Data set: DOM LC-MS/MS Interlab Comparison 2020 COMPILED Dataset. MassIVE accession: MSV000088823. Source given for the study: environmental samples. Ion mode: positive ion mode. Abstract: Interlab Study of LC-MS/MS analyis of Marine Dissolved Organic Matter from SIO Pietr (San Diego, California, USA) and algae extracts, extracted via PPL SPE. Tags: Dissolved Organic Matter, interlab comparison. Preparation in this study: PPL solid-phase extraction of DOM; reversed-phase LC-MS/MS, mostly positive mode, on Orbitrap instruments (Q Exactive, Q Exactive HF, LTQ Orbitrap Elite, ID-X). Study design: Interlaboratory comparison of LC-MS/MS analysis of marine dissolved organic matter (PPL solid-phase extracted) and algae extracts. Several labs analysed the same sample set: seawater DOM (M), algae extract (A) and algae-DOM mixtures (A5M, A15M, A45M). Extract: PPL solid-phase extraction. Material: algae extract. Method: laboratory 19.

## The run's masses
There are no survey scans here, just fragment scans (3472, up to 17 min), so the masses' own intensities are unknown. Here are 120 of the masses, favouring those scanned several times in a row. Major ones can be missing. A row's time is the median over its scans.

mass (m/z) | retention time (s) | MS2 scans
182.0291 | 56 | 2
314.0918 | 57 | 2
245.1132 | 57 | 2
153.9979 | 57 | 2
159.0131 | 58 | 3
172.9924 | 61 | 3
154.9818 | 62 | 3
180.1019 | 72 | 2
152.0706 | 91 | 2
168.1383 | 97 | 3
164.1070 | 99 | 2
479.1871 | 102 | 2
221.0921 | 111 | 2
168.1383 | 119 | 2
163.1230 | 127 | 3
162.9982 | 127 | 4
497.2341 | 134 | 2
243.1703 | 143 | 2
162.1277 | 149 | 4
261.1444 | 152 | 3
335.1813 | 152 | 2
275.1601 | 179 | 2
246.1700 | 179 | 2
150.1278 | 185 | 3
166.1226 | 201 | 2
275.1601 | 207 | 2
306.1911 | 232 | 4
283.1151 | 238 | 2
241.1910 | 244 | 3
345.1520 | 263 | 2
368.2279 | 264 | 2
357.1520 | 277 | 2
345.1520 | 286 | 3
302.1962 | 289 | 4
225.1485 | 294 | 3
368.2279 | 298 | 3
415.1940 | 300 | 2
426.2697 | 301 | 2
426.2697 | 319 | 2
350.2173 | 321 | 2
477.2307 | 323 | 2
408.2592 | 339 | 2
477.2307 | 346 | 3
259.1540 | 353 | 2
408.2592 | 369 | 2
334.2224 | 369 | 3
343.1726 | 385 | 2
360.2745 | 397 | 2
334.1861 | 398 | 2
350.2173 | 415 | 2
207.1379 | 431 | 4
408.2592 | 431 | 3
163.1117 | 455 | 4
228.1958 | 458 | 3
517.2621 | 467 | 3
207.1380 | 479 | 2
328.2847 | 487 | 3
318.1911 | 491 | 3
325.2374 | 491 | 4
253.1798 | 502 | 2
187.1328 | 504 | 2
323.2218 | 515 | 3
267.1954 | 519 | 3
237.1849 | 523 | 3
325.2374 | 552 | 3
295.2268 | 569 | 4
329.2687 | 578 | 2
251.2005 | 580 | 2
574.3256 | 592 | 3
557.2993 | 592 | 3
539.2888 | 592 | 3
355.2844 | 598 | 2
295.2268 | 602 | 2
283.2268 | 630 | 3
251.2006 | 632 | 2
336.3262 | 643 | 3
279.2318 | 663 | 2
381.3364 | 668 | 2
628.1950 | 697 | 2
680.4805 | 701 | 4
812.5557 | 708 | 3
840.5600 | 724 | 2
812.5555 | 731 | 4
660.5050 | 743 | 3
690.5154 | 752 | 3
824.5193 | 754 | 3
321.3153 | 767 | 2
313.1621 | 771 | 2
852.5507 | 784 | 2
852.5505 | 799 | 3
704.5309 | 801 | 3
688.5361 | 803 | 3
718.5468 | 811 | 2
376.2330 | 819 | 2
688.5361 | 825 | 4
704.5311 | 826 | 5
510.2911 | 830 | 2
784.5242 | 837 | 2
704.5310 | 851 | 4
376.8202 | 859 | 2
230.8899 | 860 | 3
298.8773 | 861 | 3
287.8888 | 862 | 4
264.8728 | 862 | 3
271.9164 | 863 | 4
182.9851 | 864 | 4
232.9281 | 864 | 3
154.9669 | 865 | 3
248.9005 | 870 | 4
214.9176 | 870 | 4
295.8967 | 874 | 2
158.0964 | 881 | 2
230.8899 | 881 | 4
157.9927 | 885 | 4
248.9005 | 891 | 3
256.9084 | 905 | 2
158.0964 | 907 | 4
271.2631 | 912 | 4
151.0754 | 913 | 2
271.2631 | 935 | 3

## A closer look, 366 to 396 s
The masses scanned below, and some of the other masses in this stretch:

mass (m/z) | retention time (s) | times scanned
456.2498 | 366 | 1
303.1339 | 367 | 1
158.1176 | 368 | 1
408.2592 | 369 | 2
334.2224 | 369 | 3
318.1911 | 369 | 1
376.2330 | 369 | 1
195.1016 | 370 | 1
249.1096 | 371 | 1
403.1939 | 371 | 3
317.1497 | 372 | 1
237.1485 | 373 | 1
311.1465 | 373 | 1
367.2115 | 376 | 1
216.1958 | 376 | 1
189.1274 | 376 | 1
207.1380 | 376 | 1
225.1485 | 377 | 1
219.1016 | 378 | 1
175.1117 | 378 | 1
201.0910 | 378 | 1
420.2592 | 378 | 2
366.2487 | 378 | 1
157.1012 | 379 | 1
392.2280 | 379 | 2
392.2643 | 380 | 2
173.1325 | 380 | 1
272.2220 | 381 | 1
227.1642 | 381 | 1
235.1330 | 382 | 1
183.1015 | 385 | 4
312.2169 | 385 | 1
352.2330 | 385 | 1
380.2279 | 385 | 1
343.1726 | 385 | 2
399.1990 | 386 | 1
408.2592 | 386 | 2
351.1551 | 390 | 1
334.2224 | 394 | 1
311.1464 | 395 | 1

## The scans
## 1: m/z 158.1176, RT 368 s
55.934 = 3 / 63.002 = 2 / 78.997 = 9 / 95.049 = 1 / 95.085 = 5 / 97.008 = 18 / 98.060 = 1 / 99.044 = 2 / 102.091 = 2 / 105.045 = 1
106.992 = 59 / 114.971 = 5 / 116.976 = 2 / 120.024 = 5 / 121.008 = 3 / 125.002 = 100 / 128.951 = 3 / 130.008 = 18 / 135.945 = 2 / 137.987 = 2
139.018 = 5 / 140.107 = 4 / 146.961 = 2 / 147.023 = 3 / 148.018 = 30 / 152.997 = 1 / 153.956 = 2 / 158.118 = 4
Tentative composition C8H16NO2+. The call may need more than this one scan. Some main peaks are unassigned, so the spectrum may be mixed.

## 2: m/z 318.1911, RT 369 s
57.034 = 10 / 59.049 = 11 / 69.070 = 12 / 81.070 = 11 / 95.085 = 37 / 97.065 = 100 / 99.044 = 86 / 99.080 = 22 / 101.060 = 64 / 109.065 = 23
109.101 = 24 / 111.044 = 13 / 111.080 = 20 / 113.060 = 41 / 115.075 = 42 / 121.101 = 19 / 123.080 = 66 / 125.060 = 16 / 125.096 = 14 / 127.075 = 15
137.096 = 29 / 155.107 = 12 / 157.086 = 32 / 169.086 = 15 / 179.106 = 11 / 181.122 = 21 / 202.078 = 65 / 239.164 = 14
C15H28NO6+; most likely C15H24O6 as [M+NH4]+. No structure assigned.
Peak assignments:
  m/z 239.164 C14H23O3+ (CH5NO3 lost)
  m/z 181.122 C11H17O2+
  m/z 169.086 C9H13O3+
  m/z 157.086 C8H13O3+
  m/z 155.107 C9H15O2+
  m/z 127.075 C7H11O2+
  m/z 125.060 C7H9O2+
  m/z 115.075 C6H11O2+
  m/z 113.060 C6H9O2+
  m/z 111.080 C7H11O+
  m/z 111.044 C6H7O2+
  m/z 109.101 C8H13+
  m/z 109.065 C7H9O+
  m/z 101.060 C5H9O2+
  m/z 99.080 C6H11O+
  m/z 99.044 C5H7O2+
  m/z 97.065 C6H9O+
  m/z 95.085 C7H11+
  m/z 81.070 C6H9+
  m/z 69.070 C5H9+
  m/z 59.049 C3H7O+
  m/z 57.034 C3H5O+
Candidates for C15H24O6 [M+NH4]+, with the chance of each:
  CC=COC1C(C2COC(C)(C)O2)OC2OC(C)(C)OC21: 10%
  other: 90%

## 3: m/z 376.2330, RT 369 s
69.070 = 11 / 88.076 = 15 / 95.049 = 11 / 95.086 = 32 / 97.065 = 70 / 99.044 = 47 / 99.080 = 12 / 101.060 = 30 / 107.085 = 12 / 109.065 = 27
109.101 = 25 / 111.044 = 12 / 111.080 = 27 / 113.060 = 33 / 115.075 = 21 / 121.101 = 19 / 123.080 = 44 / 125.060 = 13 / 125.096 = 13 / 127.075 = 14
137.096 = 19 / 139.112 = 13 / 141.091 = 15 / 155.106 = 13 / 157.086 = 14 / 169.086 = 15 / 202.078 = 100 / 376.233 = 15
C18H34NO7+; most likely C18H30O7 as [M+NH4]+. No structure assigned.
Peak assignments:
  m/z 376.233 precursor
  m/z 169.086 C9H13O3+
  m/z 157.086 C8H13O3+
  m/z 155.106 C9H15O2+
  m/z 141.091 C8H13O2+
  m/z 139.112 C9H15O+
  m/z 127.075 C7H11O2+
  m/z 125.060 C7H9O2+
  m/z 115.075 C6H11O2+
  m/z 113.060 C6H9O2+
  m/z 111.080 C7H11O+
  m/z 111.044 C6H7O2+
  m/z 109.101 C8H13+
  m/z 109.065 C7H9O+
  m/z 107.085 C8H11+
  m/z 101.060 C5H9O2+
  m/z 99.080 C6H11O+
  m/z 99.044 C5H7O2+
  m/z 97.065 C6H9O+
  m/z 95.086 C7H11+
  m/z 95.049 C6H7O+
  m/z 69.070 C5H9+

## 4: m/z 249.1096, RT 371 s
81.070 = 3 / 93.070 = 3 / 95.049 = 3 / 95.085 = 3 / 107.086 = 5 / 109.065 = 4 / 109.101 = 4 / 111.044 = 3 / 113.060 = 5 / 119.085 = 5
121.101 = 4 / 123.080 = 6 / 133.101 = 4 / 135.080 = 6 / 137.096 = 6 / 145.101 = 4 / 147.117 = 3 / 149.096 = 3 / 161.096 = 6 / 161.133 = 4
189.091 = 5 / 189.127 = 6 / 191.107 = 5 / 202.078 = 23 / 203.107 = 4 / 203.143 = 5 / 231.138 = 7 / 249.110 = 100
C12H18NaO4+; most likely C12H18O4 as [M+Na]+. No structure assigned. This ion alone may not settle the call.
Peak assignments:
  m/z 249.110 precursor
  m/z 191.107 C12H15O2+
  m/z 189.091 C12H13O2+
  m/z 161.096 C11H13O+
  m/z 149.096 C10H13O+
  m/z 147.117 C11H15+
  m/z 145.101 C11H13+
  m/z 135.080 C9H11O+
  m/z 133.101 C10H13+
  m/z 119.085 C9H11+
  m/z 113.060 C6H9O2+
  m/z 111.044 C6H7O2+
  m/z 109.101 C8H13+
  m/z 109.065 C7H9O+
  m/z 107.086 C8H11+
  m/z 95.085 C7H11+
  m/z 95.049 C6H7O+
  m/z 93.070 C7H9+
  m/z 81.070 C6H9+

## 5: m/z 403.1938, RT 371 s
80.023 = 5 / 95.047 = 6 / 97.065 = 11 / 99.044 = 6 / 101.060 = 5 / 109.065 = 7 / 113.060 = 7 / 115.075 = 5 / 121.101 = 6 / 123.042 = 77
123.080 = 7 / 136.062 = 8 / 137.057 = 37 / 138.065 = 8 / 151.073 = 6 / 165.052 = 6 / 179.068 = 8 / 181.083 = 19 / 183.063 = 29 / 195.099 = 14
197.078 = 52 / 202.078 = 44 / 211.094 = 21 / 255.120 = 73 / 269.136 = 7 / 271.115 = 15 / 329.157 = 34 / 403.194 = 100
Tentative composition C17H32NaO9+.
Peak assignments:
  m/z 403.194 precursor
  m/z 329.157 C14H26NaO7+ (C3H6O2 lost)
  m/z 271.115 C11H20NaO6+
  m/z 269.136 C12H22NaO5+
  m/z 255.120 C11H20NaO5+
  m/z 211.094 C9H16NaO4+
  m/z 197.078 C8H14NaO4+
  m/z 195.099 C9H16NaO3+
  m/z 183.063 C7H12NaO4+
  m/z 181.083 C8H14NaO3+
  m/z 179.068 C8H12NaO3+
  m/z 165.052 C7H10NaO3+
  m/z 151.073 C7H12NaO2+
  m/z 137.057 C6H10NaO2+
  m/z 123.042 C5H8NaO2+
  m/z 115.075 C6H11O2+
  m/z 113.060 C6H9O2+
  m/z 109.065 C7H9O+
  m/z 101.060 C5H9O2+
  m/z 99.044 C5H7O2+
  m/z 97.065 C6H9O+
  m/z 95.047 C4H8NaO+

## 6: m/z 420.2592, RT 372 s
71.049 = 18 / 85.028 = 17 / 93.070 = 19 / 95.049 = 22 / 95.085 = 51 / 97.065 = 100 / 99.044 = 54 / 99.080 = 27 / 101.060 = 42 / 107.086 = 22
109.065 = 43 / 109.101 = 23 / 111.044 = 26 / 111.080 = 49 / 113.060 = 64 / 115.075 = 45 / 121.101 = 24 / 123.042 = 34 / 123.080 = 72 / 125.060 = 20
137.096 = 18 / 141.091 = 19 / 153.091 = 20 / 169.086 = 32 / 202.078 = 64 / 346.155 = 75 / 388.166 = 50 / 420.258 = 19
C20H38NO8+; most likely C20H34O8 as [M+NH4]+. No structure assigned.
Peak assignments:
  m/z 420.258 precursor
  m/z 169.086 C9H13O3+
  m/z 153.091 C9H13O2+
  m/z 141.091 C8H13O2+
  m/z 125.060 C7H9O2+
  m/z 115.075 C6H11O2+
  m/z 113.060 C6H9O2+
  m/z 111.080 C7H11O+
  m/z 111.044 C6H7O2+
  m/z 109.101 C8H13+
  m/z 109.065 C7H9O+
  m/z 107.086 C8H11+
  m/z 101.060 C5H9O2+
  m/z 99.080 C6H11O+
  m/z 99.044 C5H7O2+
  m/z 97.065 C6H9O+
  m/z 95.085 C7H11+
  m/z 95.049 C6H7O+
  m/z 93.070 C7H9+
  m/z 85.028 C4H5O2+
  m/z 71.049 C4H7O+

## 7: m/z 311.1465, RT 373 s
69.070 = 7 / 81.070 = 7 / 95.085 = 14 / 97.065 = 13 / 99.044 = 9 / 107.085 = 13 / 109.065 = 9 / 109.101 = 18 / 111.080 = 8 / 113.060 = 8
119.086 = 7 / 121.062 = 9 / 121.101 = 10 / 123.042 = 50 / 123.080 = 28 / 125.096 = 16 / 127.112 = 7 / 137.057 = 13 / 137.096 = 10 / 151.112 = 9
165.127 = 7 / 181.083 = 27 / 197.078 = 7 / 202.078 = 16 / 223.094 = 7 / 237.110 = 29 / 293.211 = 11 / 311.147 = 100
Tentative composition C14H24NaO6+.
Peak assignments:
  m/z 311.147 precursor
  m/z 237.110 C11H18NaO4+ (C3H6O2 lost)
  m/z 223.094 C10H16NaO4+ (C4H8O2 lost)
  m/z 197.078 C8H14NaO4+
  m/z 181.083 C8H14NaO3+
  m/z 165.127 C11H17O+
  m/z 151.112 C10H15O+
  m/z 137.057 C6H10NaO2+
  m/z 127.112 C8H15O+
  m/z 123.042 C5H8NaO2+
  m/z 121.062 C6H10NaO+
  m/z 119.086 C9H11+
  m/z 113.060 C6H9O2+
  m/z 111.080 C7H11O+
  m/z 109.101 C8H13+
  m/z 109.065 C7H9O+
  m/z 107.085 C8H11+
  m/z 99.044 C5H7O2+
  m/z 97.065 C6H9O+
  m/z 95.085 C7H11+
  m/z 81.070 C6H9+
  m/z 69.070 C5H9+

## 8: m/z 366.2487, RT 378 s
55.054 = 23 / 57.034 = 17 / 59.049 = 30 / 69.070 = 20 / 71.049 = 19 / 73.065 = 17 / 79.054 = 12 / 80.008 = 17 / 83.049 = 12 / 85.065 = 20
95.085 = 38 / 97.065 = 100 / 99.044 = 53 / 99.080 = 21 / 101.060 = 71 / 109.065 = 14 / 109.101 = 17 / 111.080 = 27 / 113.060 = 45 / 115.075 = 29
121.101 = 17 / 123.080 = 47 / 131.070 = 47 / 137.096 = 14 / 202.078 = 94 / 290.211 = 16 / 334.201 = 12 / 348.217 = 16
C17H36NO7+; most likely C17H32O7 as [M+NH4]+. No structure assigned.
Peak assignments:
  m/z 131.070 C6H11O3+
  m/z 115.075 C6H11O2+
  m/z 113.060 C6H9O2+
  m/z 111.080 C7H11O+
  m/z 109.101 C8H13+
  m/z 109.065 C7H9O+
  m/z 101.060 C5H9O2+
  m/z 99.080 C6H11O+
  m/z 99.044 C5H7O2+
  m/z 97.065 C6H9O+
  m/z 95.085 C7H11+
  m/z 85.065 C5H9O+
  m/z 83.049 C5H7O+
  m/z 79.054 C6H7+
  m/z 73.065 C4H9O+
  m/z 71.049 C4H7O+
  m/z 69.070 C5H9+
  m/z 59.049 C3H7O+
  m/z 57.034 C3H5O+
  m/z 55.054 C4H7+

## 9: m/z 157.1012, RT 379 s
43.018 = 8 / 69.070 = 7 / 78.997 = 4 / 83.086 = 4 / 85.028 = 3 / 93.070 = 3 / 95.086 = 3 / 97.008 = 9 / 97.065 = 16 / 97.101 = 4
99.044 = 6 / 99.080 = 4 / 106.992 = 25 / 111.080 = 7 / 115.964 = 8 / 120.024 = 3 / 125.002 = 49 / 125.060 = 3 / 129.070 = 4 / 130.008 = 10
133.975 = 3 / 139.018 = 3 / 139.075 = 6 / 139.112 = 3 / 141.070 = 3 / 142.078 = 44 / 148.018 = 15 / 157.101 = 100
Composition C12H13+; not identified further. This scan alone may not settle the call.

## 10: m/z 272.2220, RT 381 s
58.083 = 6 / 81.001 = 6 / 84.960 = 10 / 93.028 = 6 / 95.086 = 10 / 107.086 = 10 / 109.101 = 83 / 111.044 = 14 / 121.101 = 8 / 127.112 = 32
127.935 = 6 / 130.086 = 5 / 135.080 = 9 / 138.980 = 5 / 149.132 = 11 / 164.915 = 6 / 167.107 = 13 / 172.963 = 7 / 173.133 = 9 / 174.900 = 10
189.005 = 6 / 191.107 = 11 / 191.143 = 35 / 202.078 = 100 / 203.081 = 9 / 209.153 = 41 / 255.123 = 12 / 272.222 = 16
Tentative composition C15H30NO3+.
Peak assignments:
  m/z 272.222 precursor
  m/z 209.153 C13H21O2+
  m/z 191.143 C13H19O+
  m/z 173.133 C13H17+
  m/z 149.132 C11H17+
  m/z 135.080 C9H11O+
  m/z 127.112 C8H15O+
  m/z 111.044 C6H7O2+
  m/z 109.101 C8H13+
  m/z 107.086 C8H11+
  m/z 95.086 C7H11+

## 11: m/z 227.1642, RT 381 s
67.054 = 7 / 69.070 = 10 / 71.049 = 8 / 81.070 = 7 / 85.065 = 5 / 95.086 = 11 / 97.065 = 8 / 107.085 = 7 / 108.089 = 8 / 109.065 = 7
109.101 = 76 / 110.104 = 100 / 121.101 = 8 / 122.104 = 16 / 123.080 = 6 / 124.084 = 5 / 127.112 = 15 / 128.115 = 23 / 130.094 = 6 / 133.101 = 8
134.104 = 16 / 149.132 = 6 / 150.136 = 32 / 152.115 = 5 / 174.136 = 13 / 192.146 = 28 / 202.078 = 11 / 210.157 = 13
Tentative composition C13H23O3+. Some main peaks are unassigned, so the spectrum may be mixed.

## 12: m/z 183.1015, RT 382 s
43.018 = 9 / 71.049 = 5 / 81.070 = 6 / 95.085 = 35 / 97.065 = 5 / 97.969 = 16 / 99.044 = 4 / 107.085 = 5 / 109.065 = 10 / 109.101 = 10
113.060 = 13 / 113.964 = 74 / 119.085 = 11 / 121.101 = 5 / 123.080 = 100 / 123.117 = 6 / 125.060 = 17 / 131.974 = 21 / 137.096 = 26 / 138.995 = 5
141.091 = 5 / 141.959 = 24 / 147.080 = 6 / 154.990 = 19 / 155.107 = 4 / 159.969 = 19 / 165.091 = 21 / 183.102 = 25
C10H15O3+; most likely C10H14O3 as [M+H]+. No structure assigned.
Peak assignments:
  m/z 183.102 precursor
  m/z 165.091 C10H13O2+ (H2O lost)
  m/z 147.080 C10H11O+ (2 H2O lost)
  m/z 141.091 C8H13O2+ (C2H2O lost)
  m/z 125.060 C7H9O2+ (C3H6O lost)
  m/z 119.085 C9H11+ (CH2O2 + H2O lost)
  m/z 113.060 C6H9O2+ (C4H6O lost)
  m/z 109.101 C8H13+ (C2H2O3 lost)
  m/z 109.065 C7H9O+ (C3H6O2 lost)
  m/z 107.085 C8H11+ (C2H4O3 lost)
  m/z 99.044 C5H7O2+ (C5H8O lost)
  m/z 97.065 C6H9O+ (C4H6O2 lost)
  m/z 95.085 C7H11+ (C3H4O3 lost)
  m/z 81.070 C6H9+
  m/z 71.049 C4H7O+
  m/z 43.018 C2H3O+

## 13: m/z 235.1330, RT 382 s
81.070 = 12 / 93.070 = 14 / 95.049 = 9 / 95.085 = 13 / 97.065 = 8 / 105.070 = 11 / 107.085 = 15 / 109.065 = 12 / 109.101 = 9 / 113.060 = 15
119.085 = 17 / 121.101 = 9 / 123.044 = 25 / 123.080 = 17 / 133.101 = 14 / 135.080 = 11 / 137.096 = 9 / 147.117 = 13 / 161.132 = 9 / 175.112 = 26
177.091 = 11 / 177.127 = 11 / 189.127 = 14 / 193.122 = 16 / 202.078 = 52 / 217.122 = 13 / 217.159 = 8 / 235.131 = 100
Neutral losses: H2O to 217.122, C2H2O to 193.122, CH2O2 to 189.127, C2H4O2 to 175.112. By mass alone: 161.132 C12H17+, 147.117 C11H15+, 135.080 C9H11O+, 133.101 C10H13+, 123.044 C7H7O2+, 119.085 C9H11+, 113.060 C6H9O2+, 109.101 C8H13+, 109.065 C7H9O+, 107.085 C8H11+, 105.070 C8H9+, 97.065 C6H9O+, 95.085 C7H11+, 95.049 C6H7O+, 93.070 C7H9+, 81.070 C6H9+.

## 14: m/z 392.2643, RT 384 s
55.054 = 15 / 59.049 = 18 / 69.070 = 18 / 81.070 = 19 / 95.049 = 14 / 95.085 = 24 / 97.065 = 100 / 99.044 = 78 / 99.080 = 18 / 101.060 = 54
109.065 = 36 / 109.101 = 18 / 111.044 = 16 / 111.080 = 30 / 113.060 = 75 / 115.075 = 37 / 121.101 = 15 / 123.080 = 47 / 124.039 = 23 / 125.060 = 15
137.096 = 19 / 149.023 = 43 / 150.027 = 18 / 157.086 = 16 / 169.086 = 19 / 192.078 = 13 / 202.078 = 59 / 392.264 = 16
Tentative composition C19H38NO7+.
Peak assignments:
  m/z 392.264 precursor
  m/z 192.078 C11H12O3+•
  m/z 169.086 C9H13O3+
  m/z 157.086 C8H13O3+
  m/z 149.023 C8H5O3+
  m/z 125.060 C7H9O2+
  m/z 115.075 C6H11O2+
  m/z 113.060 C6H9O2+
  m/z 111.080 C7H11O+
  m/z 111.044 C6H7O2+
  m/z 109.101 C8H13+
  m/z 109.065 C7H9O+
  m/z 101.060 C5H9O2+
  m/z 99.080 C6H11O+
  m/z 99.044 C5H7O2+
  m/z 97.065 C6H9O+
  m/z 95.085 C7H11+
  m/z 95.049 C6H7O+
  m/z 81.070 C6H9+
  m/z 69.070 C5H9+
  m/z 59.049 C3H7O+
  m/z 55.054 C4H7+

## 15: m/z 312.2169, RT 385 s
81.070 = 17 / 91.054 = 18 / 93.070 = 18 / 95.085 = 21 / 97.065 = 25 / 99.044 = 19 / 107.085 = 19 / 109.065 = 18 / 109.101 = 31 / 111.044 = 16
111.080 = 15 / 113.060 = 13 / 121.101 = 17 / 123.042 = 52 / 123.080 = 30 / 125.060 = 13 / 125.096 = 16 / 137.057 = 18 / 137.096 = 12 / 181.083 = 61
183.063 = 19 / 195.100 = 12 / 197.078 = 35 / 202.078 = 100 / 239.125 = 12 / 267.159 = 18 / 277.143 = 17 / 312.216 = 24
Tentative composition C17H30NO4+.
Peak assignments:
  m/z 312.216 precursor
  m/z 267.159 C15H23O4+ (C2H7N lost)
  m/z 125.060 C7H9O2+
  m/z 113.060 C6H9O2+
  m/z 111.080 C7H11O+
  m/z 111.044 C6H7O2+
  m/z 109.101 C8H13+
  m/z 109.065 C7H9O+
  m/z 107.085 C8H11+
  m/z 99.044 C5H7O2+
  m/z 97.065 C6H9O+
  m/z 95.085 C7H11+
  m/z 93.070 C7H9+
  m/z 91.054 C7H7+
  m/z 81.070 C6H9+

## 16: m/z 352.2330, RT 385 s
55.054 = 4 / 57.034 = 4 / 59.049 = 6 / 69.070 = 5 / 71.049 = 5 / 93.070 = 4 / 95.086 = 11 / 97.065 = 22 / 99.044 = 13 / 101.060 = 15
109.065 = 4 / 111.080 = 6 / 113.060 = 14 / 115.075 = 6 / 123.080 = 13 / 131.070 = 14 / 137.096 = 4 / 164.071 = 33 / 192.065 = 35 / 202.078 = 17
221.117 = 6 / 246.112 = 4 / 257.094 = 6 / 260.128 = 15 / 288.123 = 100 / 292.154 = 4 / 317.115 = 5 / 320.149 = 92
Composition C16H34NO7+; not identified further. This scan alone may not settle the call. Some main peaks are unassigned, so the spectrum may be mixed.

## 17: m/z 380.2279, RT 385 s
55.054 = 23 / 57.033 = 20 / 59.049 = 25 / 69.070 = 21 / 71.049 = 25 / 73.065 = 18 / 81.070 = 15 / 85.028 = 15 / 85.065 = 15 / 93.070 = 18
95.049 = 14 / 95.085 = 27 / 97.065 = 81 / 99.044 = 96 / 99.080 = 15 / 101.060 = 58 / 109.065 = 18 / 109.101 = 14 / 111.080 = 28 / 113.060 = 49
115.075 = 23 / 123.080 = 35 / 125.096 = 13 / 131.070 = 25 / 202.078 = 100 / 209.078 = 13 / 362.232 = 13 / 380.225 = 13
C17H34NO8+; most likely C17H30O8 as [M+NH4]+. No structure assigned.
Peak assignments:
  m/z 380.225 precursor
  m/z 131.070 C6H11O3+
  m/z 115.075 C6H11O2+
  m/z 113.060 C6H9O2+
  m/z 111.080 C7H11O+
  m/z 109.101 C8H13+
  m/z 109.065 C7H9O+
  m/z 101.060 C5H9O2+
  m/z 99.080 C6H11O+
  m/z 99.044 C5H7O2+
  m/z 97.065 C6H9O+
  m/z 95.085 C7H11+
  m/z 95.049 C6H7O+
  m/z 93.070 C7H9+
  m/z 85.065 C5H9O+
  m/z 85.028 C4H5O2+
  m/z 81.070 C6H9+
  m/z 73.065 C4H9O+
  m/z 71.049 C4H7O+
  m/z 69.070 C5H9+
  m/z 59.049 C3H7O+
  m/z 57.033 C3H5O+
  m/z 55.054 C4H7+

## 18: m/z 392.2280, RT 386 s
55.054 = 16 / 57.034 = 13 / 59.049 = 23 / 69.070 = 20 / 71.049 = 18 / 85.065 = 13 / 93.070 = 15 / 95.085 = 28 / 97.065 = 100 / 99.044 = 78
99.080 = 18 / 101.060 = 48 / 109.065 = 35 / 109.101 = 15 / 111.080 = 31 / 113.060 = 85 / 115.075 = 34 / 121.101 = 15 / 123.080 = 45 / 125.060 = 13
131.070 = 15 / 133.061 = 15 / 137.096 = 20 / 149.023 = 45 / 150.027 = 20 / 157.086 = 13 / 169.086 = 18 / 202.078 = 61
C18H34NO8+; most likely C18H30O8 as [M+NH4]+. No structure assigned.
Peak assignments:
  m/z 169.086 C9H13O3+
  m/z 157.086 C8H13O3+
  m/z 149.023 C8H5O3+
  m/z 131.070 C6H11O3+
  m/z 125.060 C7H9O2+
  m/z 115.075 C6H11O2+
  m/z 113.060 C6H9O2+
  m/z 111.080 C7H11O+
  m/z 109.101 C8H13+
  m/z 109.065 C7H9O+
  m/z 101.060 C5H9O2+
  m/z 99.080 C6H11O+
  m/z 99.044 C5H7O2+
  m/z 97.065 C6H9O+
  m/z 95.085 C7H11+
  m/z 93.070 C7H9+
  m/z 85.065 C5H9O+
  m/z 71.049 C4H7O+
  m/z 69.070 C5H9+
  m/z 59.049 C3H7O+
  m/z 57.034 C3H5O+
  m/z 55.054 C4H7+

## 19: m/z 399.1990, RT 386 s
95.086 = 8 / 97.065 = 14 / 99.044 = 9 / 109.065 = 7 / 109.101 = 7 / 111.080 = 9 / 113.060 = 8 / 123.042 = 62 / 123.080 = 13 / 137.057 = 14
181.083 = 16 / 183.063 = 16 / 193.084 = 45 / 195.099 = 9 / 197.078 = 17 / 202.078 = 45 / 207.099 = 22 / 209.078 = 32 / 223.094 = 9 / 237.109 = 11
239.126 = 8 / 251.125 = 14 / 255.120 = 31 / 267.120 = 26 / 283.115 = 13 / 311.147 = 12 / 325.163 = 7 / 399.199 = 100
C18H32NaO8+; most likely C18H32O8 as [M+Na]+. No structure assigned.
Peak assignments:
  m/z 399.199 precursor
  m/z 325.163 C15H26NaO6+ (C3H6O2 lost)
  m/z 311.147 C14H24NaO6+ (C4H8O2 lost)
  m/z 283.115 C12H20NaO6+
  m/z 267.120 C12H20NaO5+
  m/z 255.120 C11H20NaO5+
  m/z 251.125 C12H20NaO4+
  m/z 239.126 C11H20NaO4+
  m/z 237.109 C11H18NaO4+
  m/z 223.094 C10H16NaO4+
  m/z 209.078 C9H14NaO4+
  m/z 207.099 C10H16NaO3+
  m/z 197.078 C8H14NaO4+
  m/z 195.099 C9H16NaO3+
  m/z 193.084 C9H14NaO3+
  m/z 183.063 C7H12NaO4+
  m/z 181.083 C8H14NaO3+
  m/z 137.057 C6H10NaO2+
  m/z 123.042 C5H8NaO2+
  m/z 113.060 C6H9O2+
  m/z 111.080 C7H11O+
  m/z 109.101 C8H13+
  m/z 109.065 C7H9O+
  m/z 99.044 C5H7O2+
  m/z 97.065 C6H9O+
  m/z 95.086 C7H11+

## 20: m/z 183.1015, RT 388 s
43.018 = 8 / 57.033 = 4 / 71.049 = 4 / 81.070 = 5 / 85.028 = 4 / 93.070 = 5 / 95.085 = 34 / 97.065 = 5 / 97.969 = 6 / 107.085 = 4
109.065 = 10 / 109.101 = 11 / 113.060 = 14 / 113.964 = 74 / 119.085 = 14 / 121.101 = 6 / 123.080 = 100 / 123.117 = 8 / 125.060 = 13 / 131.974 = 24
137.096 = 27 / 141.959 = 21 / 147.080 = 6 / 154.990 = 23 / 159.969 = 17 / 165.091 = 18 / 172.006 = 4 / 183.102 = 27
C10H15O3+; most likely C10H14O3 as [M+H]+. No structure assigned.
Peak assignments:
  m/z 183.102 precursor
  m/z 165.091 C10H13O2+ (H2O lost)
  m/z 147.080 C10H11O+ (2 H2O lost)
  m/z 125.060 C7H9O2+ (C3H6O lost)
  m/z 119.085 C9H11+ (CH2O2 + H2O lost)
  m/z 113.060 C6H9O2+ (C4H6O lost)
  m/z 109.101 C8H13+ (C2H2O3 lost)
  m/z 109.065 C7H9O+ (C3H6O2 lost)
  m/z 107.085 C8H11+ (C2H4O3 lost)
  m/z 97.065 C6H9O+ (C4H6O2 lost)
  m/z 95.085 C7H11+ (C3H4O3 lost)
  m/z 93.070 C7H9+ (C3H6O3 lost)
  m/z 85.028 C4H5O2+ (C6H10O lost)
  m/z 81.070 C6H9+
  m/z 71.049 C4H7O+
  m/z 57.033 C3H5O+
  m/z 43.018 C2H3O+

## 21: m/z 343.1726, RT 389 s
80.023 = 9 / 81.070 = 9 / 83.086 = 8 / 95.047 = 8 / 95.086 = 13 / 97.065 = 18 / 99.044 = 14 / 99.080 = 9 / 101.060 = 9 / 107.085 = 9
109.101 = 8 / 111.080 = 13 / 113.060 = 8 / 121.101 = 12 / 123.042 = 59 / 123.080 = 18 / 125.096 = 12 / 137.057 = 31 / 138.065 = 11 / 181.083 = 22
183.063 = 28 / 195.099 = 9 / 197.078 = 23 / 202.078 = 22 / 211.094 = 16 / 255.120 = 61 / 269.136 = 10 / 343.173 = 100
Tentative composition C15H28NaO7+.
Peak assignments:
  m/z 343.173 precursor
  m/z 269.136 C12H22NaO5+ (C3H6O2 lost)
  m/z 255.120 C11H20NaO5+ (C4H8O2 lost)
  m/z 211.094 C9H16NaO4+
  m/z 197.078 C8H14NaO4+
  m/z 195.099 C9H16NaO3+
  m/z 183.063 C7H12NaO4+
  m/z 181.083 C8H14NaO3+
  m/z 137.057 C6H10NaO2+
  m/z 123.042 C5H8NaO2+
  m/z 113.060 C6H9O2+
  m/z 111.080 C7H11O+
  m/z 109.101 C8H13+
  m/z 107.085 C8H11+
  m/z 101.060 C5H9O2+
  m/z 99.080 C6H11O+
  m/z 99.044 C5H7O2+
  m/z 97.065 C6H9O+
  m/z 95.086 C7H11+
  m/z 95.047 C4H8NaO+
  m/z 83.086 C6H11+
  m/z 81.070 C6H9+

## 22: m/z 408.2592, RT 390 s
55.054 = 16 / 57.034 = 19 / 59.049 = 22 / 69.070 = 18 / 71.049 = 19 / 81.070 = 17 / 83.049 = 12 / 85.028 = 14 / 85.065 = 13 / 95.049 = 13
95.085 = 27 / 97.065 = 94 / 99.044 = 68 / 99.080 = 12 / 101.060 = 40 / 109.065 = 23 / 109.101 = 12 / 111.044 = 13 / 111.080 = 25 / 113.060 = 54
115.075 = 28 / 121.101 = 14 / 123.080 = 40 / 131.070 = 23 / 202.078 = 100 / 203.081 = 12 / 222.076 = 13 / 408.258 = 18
C19H38NO8+; most likely C19H34O8 as [M+NH4]+. No structure assigned.
Peak assignments:
  m/z 408.258 precursor
  m/z 222.076 C11H12NO4+
  m/z 131.070 C6H11O3+
  m/z 115.075 C6H11O2+
  m/z 113.060 C6H9O2+
  m/z 111.080 C7H11O+
  m/z 111.044 C6H7O2+
  m/z 109.101 C8H13+
  m/z 109.065 C7H9O+
  m/z 101.060 C5H9O2+
  m/z 99.080 C6H11O+
  m/z 99.044 C5H7O2+
  m/z 97.065 C6H9O+
  m/z 95.085 C7H11+
  m/z 95.049 C6H7O+
  m/z 85.065 C5H9O+
  m/z 85.028 C4H5O2+
  m/z 83.049 C5H7O+
  m/z 81.070 C6H9+
  m/z 71.049 C4H7O+
  m/z 69.070 C5H9+
  m/z 59.049 C3H7O+
  m/z 57.034 C3H5O+
  m/z 55.054 C4H7+

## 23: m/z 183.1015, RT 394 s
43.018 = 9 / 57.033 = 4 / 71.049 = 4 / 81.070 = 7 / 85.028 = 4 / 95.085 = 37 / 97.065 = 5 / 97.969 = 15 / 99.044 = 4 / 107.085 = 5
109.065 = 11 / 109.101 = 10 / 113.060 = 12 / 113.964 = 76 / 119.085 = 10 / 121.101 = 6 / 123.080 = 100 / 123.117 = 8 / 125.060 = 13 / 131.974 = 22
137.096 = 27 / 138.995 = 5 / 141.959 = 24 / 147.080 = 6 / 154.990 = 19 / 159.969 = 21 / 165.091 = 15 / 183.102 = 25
C10H15O3+; most likely C10H14O3 as [M+H]+. No structure assigned.
Peak assignments:
  m/z 183.102 precursor
  m/z 165.091 C10H13O2+ (H2O lost)
  m/z 147.080 C10H11O+ (2 H2O lost)
  m/z 125.060 C7H9O2+ (C3H6O lost)
  m/z 119.085 C9H11+ (CH2O2 + H2O lost)
  m/z 113.060 C6H9O2+ (C4H6O lost)
  m/z 109.101 C8H13+ (C2H2O3 lost)
  m/z 109.065 C7H9O+ (C3H6O2 lost)
  m/z 107.085 C8H11+ (C2H4O3 lost)
  m/z 99.044 C5H7O2+ (C5H8O lost)
  m/z 97.065 C6H9O+ (C4H6O2 lost)
  m/z 95.085 C7H11+ (C3H4O3 lost)
  m/z 85.028 C4H5O2+ (C6H10O lost)
  m/z 81.070 C6H9+
  m/z 57.033 C3H5O+
  m/z 43.018 C2H3O+

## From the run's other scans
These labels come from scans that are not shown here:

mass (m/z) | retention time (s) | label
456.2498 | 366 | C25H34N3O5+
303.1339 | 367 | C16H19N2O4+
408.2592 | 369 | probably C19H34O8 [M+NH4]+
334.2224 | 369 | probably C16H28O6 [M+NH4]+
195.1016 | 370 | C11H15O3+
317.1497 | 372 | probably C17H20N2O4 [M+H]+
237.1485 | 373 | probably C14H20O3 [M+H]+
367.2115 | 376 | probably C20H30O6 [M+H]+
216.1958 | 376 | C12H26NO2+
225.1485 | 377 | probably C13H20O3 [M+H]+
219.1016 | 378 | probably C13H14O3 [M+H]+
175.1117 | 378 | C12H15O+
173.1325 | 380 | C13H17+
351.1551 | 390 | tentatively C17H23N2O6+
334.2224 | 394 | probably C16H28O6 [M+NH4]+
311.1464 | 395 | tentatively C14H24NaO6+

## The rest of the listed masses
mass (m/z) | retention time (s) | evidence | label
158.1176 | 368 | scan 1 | tentatively C8H16NO2+ (the spectrum may be mixed)
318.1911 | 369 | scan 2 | probably C15H24O6 [M+NH4]+
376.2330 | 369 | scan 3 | probably C18H30O7 [M+NH4]+
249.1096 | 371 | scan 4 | probably C12H18O4 [M+Na]+
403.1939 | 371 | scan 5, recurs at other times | tentatively C17H32NaO9+ (perhaps background, or a peak's tail)
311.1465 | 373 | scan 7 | tentatively C14H24NaO6+
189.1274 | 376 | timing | probably [M+H-2H2O]+ of the molecule that gives 225.1485 (C13H20O3)
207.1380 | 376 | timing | probably [M+H-H2O]+ of the molecule that gives 225.1485 (C13H20O3)
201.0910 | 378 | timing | probably [M+H-H2O]+ of the molecule that gives 219.1016 (C13H14O3)
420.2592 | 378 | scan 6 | probably C20H34O8 [M+NH4]+
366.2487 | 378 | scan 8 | probably C17H32O7 [M+NH4]+
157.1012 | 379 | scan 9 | probably C12H13+
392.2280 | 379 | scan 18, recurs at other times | probably C18H30O8 [M+NH4]+ (perhaps background, or a peak's tail)
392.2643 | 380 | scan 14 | tentatively C19H38NO7+
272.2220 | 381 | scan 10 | tentatively C15H30NO3+
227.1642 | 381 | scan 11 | tentatively C13H23O3+ (the spectrum may be mixed)
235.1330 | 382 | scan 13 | no label
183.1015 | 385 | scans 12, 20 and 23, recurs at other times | probably C10H14O3 [M+H]+ (perhaps background, or a peak's tail)
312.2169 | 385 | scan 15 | tentatively C17H30NO4+
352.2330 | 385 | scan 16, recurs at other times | probably C16H34NO7+ (the spectrum may be mixed) (perhaps background, or a peak's tail)
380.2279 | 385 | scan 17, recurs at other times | probably C17H30O8 [M+NH4]+ (perhaps background, or a peak's tail)
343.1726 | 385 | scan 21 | tentatively C15H28NaO7+
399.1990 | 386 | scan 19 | probably C18H32O8 [M+Na]+
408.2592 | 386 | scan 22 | probably C19H34O8 [M+NH4]+

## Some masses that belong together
- At 377 s, 3 masses probably come from one molecule, C13H20O3: 225.1485 [M+H]+, 207.1380 [M+H-H2O]+ and 189.1274 [M+H-2H2O]+.
- At 378 s, 2 masses probably come from one molecule, C13H14O3: 219.1016 [M+H]+ and 201.0910 [M+H-H2O]+.